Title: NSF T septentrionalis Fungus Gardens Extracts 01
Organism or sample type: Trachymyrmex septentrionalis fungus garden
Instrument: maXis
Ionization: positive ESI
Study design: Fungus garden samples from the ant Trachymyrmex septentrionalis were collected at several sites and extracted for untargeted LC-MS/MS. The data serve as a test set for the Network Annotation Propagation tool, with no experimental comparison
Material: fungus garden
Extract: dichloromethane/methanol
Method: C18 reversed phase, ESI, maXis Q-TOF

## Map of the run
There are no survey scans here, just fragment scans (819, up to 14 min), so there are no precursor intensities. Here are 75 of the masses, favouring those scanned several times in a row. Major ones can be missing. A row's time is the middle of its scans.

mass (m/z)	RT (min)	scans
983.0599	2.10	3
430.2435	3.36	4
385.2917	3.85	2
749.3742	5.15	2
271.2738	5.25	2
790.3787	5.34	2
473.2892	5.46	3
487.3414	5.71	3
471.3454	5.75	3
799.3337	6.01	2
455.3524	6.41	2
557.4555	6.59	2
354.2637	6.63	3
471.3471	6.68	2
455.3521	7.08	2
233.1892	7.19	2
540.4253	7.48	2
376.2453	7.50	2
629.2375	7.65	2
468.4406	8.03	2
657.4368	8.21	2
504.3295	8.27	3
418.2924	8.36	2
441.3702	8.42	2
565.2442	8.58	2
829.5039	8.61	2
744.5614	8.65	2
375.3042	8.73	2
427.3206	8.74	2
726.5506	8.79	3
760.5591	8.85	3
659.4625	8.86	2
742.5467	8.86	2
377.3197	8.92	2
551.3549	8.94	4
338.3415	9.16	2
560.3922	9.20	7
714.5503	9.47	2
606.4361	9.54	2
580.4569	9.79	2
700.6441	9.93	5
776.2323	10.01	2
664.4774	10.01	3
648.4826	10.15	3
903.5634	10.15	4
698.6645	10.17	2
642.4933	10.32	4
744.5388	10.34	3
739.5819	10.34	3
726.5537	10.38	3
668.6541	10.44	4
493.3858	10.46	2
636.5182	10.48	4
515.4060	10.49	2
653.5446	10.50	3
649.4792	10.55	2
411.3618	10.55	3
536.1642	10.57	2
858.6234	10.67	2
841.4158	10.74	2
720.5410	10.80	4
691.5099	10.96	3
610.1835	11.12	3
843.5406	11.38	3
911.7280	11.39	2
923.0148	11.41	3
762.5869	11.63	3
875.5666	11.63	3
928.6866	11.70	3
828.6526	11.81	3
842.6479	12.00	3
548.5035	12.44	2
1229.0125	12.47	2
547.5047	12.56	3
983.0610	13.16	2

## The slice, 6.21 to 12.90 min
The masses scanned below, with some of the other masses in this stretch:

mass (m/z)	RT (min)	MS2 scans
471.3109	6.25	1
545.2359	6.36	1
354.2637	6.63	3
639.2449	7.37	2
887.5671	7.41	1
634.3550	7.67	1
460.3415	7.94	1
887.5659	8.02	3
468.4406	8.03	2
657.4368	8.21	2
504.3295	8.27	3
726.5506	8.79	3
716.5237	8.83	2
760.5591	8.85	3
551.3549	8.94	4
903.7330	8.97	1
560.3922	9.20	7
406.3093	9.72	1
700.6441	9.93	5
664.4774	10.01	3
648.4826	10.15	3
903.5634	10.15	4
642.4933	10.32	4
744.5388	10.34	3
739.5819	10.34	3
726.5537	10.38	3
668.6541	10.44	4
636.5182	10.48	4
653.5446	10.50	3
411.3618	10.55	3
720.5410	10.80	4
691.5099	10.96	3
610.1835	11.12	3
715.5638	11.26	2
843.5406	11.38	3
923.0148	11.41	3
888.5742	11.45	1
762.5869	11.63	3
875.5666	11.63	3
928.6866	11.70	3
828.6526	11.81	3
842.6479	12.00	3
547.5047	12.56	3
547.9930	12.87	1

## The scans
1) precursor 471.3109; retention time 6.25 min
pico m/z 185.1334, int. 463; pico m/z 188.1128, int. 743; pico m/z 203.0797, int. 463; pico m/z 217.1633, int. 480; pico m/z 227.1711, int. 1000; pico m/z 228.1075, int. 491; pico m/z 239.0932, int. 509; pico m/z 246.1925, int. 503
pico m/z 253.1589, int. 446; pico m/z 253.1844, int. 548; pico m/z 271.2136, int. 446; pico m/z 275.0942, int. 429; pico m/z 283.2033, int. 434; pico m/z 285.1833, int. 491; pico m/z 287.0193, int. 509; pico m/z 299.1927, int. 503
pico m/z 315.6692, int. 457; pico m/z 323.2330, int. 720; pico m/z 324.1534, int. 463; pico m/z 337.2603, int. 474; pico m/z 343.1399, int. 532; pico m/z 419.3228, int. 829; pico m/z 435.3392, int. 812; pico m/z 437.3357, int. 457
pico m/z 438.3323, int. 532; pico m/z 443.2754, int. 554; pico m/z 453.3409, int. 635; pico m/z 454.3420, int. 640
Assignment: Ion formula probably C29H43O5+. This scan alone may not settle the call. Much of the strong signal is not assigned to this ion.

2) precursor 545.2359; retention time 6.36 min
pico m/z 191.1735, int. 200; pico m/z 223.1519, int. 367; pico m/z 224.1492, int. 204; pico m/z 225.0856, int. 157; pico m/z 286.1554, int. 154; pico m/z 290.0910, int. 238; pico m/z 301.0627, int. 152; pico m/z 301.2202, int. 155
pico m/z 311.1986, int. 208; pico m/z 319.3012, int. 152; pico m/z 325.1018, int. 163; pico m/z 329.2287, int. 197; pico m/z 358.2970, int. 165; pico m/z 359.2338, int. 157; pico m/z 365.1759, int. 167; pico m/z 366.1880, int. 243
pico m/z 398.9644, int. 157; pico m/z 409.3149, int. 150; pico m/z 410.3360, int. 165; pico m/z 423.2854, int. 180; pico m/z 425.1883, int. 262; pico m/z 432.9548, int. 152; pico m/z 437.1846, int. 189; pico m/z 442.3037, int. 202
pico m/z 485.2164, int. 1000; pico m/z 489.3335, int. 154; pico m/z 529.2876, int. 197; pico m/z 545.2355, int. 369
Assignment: Ion formula probably C27H38NaO10+. This scan alone may not settle the call.

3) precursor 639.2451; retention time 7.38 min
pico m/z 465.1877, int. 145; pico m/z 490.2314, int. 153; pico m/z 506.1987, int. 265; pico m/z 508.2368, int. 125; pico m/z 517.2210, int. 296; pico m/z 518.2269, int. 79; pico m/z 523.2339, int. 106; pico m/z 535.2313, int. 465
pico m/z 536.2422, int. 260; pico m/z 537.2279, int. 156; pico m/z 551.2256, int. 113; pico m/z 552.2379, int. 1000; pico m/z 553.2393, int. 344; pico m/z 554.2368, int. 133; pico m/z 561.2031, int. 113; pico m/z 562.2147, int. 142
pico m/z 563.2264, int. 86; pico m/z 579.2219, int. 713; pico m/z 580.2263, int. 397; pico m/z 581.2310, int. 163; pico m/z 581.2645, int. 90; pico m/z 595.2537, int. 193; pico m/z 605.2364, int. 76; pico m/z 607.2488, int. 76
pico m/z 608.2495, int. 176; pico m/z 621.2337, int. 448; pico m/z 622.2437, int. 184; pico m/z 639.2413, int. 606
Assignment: Ion C35H35N4O8+, likely [M+H]+ of C35H34N4O8; structure open.
Peak assignments: 465.1877 = C25H27N3O6+• | 508.2368 = C32H32N2O4+• | 536.2422 = C34H34NO5+ | 552.2379 = C34H34NO6+ (loss of CHN3O2) | 561.2031 = C34H29N2O6+ (loss of CH6N2O2) | 563.2264 = C33H31N4O5+ (loss of C2H4O3) | 579.2219 = C33H31N4O6+ (loss of C2H4O2) | 595.2537 = C34H35N4O6+ (loss of CO2) | 621.2337 = C35H33N4O7+ (loss of H2O) | 622.2437 = C35H34N4O7+• | 639.2413 = C35H35N4O8+ precursor

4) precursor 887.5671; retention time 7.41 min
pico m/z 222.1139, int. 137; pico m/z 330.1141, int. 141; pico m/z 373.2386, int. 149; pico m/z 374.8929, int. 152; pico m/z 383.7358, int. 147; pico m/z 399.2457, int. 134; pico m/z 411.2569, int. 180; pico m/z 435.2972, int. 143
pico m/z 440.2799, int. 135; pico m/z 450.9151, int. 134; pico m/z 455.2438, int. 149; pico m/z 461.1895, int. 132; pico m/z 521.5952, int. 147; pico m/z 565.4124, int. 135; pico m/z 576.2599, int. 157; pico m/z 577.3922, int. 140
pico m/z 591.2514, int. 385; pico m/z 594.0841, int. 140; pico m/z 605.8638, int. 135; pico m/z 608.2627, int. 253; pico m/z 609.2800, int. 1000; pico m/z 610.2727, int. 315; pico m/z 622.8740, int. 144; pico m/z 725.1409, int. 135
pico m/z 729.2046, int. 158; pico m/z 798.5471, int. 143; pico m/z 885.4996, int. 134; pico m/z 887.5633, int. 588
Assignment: Ion C55H75N4O6+, likely [M+H]+ of C55H74N4O6; structure open. Likely class: Tetrapyrroles and derivatives.
Peak assignments: 222.1139 = C15H14N2+• | 330.1141 = C24H14N2+• | 411.2569 = C29H33NO+• | 435.2972 = C23H39N4O4+ | 440.2799 = C27H38NO4+ | 461.1895 = C35H25O+ | 576.2599 = C36H36N2O5+• | 577.3922 = C38H49N4O+ | 608.2627 = C35H36N4O6+• | 609.2800 = C36H39N3O6+• | 798.5471 = C54H72NO4+ (loss of CH3N3O2) | 887.5633 = C55H75N4O6+ precursor
Chance of each structure for C55H74N4O6 [M+H]+: Bacteriochlorophyll B, CC=C1c2cc3[nH]c4c(c3C)C(=O)C(C(=O)OC)c4c3nc(cc4[nH]c(cc(n2)C1C)c(C(C)=O)c4C)C(C)C3CCC(=O)OCC=C(C)CCCC(C)CCCC(C)CCCC(C)C (0.20) | C=Cc1c2[nH]c(c1C)C=C1NC(=C3c4[nH]c(c(C)c4C(=O)C3C(=O)OC)C=c3[nH]c(c(C=O)c3CC)=C2)C(CCC(=O)OCC=C(C)CCCC(C)CCCC(C)CCCC(C)C)C1C (0.04) | not listed (0.76)

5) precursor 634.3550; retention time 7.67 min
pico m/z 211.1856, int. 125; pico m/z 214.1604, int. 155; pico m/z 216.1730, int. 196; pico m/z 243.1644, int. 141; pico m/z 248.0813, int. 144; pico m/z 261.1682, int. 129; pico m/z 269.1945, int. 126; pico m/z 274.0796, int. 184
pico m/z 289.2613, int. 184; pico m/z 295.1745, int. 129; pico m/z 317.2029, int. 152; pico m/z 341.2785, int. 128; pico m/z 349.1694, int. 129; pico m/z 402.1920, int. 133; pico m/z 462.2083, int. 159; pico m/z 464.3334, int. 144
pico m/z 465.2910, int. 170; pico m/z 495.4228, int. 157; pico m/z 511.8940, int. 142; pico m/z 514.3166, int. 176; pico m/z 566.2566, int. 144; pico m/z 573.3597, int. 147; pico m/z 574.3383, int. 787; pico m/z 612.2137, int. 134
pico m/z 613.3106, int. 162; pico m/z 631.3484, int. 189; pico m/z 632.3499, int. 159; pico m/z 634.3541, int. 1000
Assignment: Ion formula probably C30H48N7O8+. This spectrum alone may not be enough to confirm it.

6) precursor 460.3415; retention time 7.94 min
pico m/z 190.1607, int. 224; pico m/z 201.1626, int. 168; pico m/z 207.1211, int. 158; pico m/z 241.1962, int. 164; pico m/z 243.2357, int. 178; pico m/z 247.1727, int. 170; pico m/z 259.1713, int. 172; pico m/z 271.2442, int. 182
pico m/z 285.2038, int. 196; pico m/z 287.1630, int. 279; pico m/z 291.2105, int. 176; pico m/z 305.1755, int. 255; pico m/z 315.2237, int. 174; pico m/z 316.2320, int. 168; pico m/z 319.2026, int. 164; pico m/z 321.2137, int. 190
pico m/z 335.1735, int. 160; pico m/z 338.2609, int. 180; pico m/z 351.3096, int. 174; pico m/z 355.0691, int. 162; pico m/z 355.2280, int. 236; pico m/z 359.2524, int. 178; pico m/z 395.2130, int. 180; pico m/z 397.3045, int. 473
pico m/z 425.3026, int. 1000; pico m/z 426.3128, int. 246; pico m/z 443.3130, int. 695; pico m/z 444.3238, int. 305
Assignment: Composition C28H46NO4+; not identified further.

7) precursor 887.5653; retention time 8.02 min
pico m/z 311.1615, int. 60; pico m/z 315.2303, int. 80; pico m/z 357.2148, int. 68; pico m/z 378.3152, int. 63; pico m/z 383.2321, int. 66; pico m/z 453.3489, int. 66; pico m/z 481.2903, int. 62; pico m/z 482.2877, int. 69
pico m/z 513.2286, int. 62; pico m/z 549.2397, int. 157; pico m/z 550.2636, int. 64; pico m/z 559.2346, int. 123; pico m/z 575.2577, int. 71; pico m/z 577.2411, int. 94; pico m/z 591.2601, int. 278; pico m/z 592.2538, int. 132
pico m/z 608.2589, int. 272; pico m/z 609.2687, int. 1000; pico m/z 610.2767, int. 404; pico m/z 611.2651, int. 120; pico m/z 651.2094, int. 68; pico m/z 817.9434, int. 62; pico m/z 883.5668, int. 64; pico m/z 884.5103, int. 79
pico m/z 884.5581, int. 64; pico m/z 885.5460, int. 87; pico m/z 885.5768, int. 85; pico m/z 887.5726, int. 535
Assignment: Ion C55H75N4O6+, likely [M+H]+ of C55H74N4O6; structure open.
Peak assignments: 378.3152 = C27H40N+ | 383.2321 = C23H31N2O3+ | 453.3489 = C29H45N2O2+ | 481.2903 = C37H37+ | 549.2397 = C34H33N2O5+ | 559.2346 = C34H31N4O4+ | 591.2601 = C35H35N4O5+ | 592.2538 = C36H36N2O6+• | 609.2687 = C35H37N4O6+ | 610.2767 = C35H38N4O6+• | 887.5726 = C55H75N4O6+ precursor
Chance of each structure for C55H74N4O6 [M+H]+: Bacteriochlorophyll B, CC=C1c2cc3[nH]c4c(c3C)C(=O)C(C(=O)OC)c4c3nc(cc4[nH]c(cc(n2)C1C)c(C(C)=O)c4C)C(C)C3CCC(=O)OCC=C(C)CCCC(C)CCCC(C)CCCC(C)C (0.19) | C=Cc1c2[nH]c(c1C)C=C1NC(=C3c4[nH]c(c(C)c4C(=O)C3C(=O)OC)C=c3[nH]c(c(C=O)c3CC)=C2)C(CCC(=O)OCC=C(C)CCCC(C)CCCC(C)CCCC(C)C)C1C (0.05) | C=Cc1c(=CO)c2cc3nc(c4c5nc(cc6[nH]c(cc1[nH]2)c(C)c6CC)=C(C)C5=C(O)C4C(=O)OC)C(CCC(=O)OCC=C(C)CCCC(C)CCCC(C)CCCC(C)C)C3C (0.04) | not listed (0.72)

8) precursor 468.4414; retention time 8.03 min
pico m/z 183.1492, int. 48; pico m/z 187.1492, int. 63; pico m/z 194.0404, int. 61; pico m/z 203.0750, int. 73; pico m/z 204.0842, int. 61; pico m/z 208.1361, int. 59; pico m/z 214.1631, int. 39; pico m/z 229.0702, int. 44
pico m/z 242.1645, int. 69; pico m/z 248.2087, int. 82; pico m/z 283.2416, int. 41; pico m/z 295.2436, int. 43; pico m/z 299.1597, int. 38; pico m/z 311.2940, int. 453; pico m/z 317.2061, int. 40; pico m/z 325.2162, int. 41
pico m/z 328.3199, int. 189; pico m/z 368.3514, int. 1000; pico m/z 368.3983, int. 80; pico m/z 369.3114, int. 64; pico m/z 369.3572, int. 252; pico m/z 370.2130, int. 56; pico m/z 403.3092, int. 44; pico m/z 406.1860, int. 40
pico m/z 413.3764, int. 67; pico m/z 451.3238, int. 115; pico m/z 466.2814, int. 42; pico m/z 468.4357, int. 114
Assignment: Composition C29H58NO3+; not identified further.
Peak assignments: 311.2940 = C20H39O2+ | 328.3199 = C20H42NO2+ | 368.3514 = C23H46NO2+ | 468.4357 = C29H58NO3+ precursor

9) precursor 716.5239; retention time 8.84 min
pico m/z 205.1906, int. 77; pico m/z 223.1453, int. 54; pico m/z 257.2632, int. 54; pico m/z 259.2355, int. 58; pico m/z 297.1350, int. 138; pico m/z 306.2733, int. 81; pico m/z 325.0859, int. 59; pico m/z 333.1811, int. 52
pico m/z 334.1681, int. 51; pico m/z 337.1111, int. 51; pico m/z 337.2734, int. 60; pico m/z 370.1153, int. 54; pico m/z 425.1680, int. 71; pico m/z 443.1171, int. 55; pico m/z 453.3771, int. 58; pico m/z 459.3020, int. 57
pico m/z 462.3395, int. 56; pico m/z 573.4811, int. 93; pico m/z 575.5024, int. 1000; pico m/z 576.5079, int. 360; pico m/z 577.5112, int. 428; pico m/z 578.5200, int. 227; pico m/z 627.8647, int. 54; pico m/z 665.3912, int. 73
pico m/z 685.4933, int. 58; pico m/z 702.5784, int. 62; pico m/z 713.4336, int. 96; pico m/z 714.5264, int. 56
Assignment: Level 3: PE 34:2 | C39H74NO8P | [M+H]+. Only the total of carbons and double bonds is known.
Peak assignments: 223.1453 = C10H24O3P+ | 297.1350 = C18H19NO3+• | 333.1811 = C16H30O5P+ | 337.2734 = C21H37O3+ | 575.5024 = C37H67O4+

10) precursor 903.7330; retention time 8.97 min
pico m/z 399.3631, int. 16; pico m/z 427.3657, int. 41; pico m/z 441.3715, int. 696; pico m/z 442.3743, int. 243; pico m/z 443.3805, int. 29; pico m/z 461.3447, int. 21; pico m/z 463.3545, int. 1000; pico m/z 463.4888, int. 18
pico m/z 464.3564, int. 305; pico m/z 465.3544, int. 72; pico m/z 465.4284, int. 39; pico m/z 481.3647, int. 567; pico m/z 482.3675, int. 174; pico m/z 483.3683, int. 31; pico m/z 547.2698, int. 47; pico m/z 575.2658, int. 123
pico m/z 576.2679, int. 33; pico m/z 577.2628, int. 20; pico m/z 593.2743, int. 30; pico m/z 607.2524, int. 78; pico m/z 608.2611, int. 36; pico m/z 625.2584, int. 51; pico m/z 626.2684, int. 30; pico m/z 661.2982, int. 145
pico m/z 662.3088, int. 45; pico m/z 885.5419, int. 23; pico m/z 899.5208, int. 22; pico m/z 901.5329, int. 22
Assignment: Ion formula probably C59H97O6+.

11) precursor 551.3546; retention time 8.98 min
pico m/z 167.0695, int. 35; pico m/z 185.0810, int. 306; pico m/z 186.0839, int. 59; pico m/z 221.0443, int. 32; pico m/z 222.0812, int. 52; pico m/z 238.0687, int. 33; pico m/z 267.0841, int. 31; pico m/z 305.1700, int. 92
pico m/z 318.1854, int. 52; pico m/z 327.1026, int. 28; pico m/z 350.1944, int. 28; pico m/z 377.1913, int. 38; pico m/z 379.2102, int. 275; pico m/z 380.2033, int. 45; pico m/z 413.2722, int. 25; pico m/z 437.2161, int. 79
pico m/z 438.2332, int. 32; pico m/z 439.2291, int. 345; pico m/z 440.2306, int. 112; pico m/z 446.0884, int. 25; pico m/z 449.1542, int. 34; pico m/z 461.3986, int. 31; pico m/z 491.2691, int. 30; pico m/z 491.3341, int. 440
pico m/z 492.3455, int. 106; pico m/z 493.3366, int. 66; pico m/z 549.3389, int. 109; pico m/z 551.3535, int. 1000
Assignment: Ion C29H52NaO8+, likely [M+Na]+ of C29H52O8; structure open.
Peak assignments: 167.0695 = C9H11O3+ | 185.0810 = C9H13O4+ | 221.0443 = C11H9O5+ | 267.0841 = C11H16NaO6+ | 377.1913 = C19H30NaO6+ | 379.2102 = C19H32NaO6+ | 437.2161 = C21H34NaO8+ | 439.2291 = C21H36NaO8+ | 491.3341 = C27H48NaO6+ (loss of C2H4O2) | 492.3455 = C29H48O6+• | 551.3535 = C29H52NaO8+ precursor

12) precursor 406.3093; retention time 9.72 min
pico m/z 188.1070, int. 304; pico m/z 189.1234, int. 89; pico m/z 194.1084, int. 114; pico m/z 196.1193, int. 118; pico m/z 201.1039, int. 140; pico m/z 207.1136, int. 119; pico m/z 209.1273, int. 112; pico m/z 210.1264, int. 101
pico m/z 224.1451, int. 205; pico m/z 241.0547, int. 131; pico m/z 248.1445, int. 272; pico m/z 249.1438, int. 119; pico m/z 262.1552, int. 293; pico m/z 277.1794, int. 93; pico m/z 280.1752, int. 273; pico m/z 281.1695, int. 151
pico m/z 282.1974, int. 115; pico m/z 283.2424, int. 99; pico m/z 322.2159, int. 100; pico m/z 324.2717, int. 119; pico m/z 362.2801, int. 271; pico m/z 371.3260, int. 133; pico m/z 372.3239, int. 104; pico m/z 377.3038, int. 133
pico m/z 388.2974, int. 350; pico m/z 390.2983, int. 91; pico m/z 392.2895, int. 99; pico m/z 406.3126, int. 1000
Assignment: Mass differences fit H2O to 388.2974. Formula candidates: C21H45NO4P+, score 0.46.

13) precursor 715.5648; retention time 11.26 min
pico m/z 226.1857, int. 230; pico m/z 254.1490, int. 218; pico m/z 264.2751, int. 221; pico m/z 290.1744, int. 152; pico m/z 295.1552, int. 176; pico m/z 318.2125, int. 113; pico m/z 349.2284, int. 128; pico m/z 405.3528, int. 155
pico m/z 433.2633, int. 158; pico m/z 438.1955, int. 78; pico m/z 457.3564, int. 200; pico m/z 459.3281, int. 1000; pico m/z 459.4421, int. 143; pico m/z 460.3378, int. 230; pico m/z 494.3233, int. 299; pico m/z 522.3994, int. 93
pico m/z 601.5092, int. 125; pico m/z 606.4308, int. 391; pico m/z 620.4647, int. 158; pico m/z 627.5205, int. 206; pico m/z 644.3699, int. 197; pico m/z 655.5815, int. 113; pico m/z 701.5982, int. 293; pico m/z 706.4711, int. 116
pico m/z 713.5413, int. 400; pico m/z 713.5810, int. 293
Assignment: Ion formula probably C46H76NaO4+. This scan alone may not settle the call. Much of the strong signal is not assigned to this ion.

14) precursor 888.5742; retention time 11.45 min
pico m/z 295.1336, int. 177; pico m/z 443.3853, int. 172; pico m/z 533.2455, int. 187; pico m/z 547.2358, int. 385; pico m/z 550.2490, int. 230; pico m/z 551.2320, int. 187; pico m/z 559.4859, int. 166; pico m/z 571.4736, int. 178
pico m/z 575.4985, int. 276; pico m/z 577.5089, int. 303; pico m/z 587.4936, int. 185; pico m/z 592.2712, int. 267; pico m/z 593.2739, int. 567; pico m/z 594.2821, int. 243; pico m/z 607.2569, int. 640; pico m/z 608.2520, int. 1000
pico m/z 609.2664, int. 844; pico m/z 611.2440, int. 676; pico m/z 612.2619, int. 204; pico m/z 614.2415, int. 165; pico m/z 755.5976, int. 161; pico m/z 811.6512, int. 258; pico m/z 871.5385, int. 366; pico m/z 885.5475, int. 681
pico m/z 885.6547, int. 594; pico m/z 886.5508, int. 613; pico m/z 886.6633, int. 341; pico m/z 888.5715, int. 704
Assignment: Ion formula probably C55H75N4O6+. The selected precursor is its M+1 isotope peak.

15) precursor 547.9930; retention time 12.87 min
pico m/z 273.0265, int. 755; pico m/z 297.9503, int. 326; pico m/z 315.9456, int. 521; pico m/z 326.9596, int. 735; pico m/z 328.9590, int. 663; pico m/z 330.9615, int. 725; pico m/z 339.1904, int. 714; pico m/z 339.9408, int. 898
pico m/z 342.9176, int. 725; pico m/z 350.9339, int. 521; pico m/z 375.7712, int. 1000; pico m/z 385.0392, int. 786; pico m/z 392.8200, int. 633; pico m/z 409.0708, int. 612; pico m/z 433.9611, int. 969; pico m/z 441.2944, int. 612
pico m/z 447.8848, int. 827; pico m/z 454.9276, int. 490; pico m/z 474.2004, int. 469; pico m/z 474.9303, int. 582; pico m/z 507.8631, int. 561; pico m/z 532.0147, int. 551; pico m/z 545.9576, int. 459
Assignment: Likely inorganic or metal-containing ion.

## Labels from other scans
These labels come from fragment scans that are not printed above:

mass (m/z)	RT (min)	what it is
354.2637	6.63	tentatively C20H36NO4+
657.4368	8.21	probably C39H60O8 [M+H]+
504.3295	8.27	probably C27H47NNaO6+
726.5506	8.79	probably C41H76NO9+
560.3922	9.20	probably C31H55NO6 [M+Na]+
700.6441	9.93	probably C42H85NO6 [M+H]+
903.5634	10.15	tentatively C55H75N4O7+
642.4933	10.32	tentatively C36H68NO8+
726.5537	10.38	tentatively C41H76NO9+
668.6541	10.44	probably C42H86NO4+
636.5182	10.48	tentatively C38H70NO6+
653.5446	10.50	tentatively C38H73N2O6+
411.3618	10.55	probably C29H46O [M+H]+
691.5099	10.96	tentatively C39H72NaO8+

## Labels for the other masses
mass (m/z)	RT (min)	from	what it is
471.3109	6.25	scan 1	tentatively C29H43O5+ (the spectrum may be mixed)
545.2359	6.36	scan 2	tentatively C27H38NaO10+
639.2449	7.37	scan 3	probably C35H34N4O8 [M+H]+
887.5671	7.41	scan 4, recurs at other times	probably C55H74N4O6 [M+H]+ (perhaps background, or a peak's tail)
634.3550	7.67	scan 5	tentatively C30H48N7O8+
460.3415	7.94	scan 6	probably C28H46NO4+
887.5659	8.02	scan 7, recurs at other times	probably C55H74N4O6 [M+H]+ (perhaps background, or a peak's tail)
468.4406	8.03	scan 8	C29H58NO3+
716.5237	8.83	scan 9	PE 34:2, C39H74NO8P [M+H]+
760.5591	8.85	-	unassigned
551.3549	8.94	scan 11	probably C29H52O8 [M+Na]+
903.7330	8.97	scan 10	perhaps an isotope peak of C59H97O6+
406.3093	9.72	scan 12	unassigned
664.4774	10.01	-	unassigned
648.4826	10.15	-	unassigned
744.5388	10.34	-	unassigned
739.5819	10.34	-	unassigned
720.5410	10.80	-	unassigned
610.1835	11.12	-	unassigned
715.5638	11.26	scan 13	tentatively C46H76NaO4+ (the spectrum may be mixed)
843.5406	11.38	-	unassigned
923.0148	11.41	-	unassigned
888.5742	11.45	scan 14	perhaps an isotope peak of C55H75N4O6+
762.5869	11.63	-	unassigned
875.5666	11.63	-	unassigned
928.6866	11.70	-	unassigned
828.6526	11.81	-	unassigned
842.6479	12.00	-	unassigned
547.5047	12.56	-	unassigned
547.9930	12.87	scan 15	probably an inorganic or metal-containing ion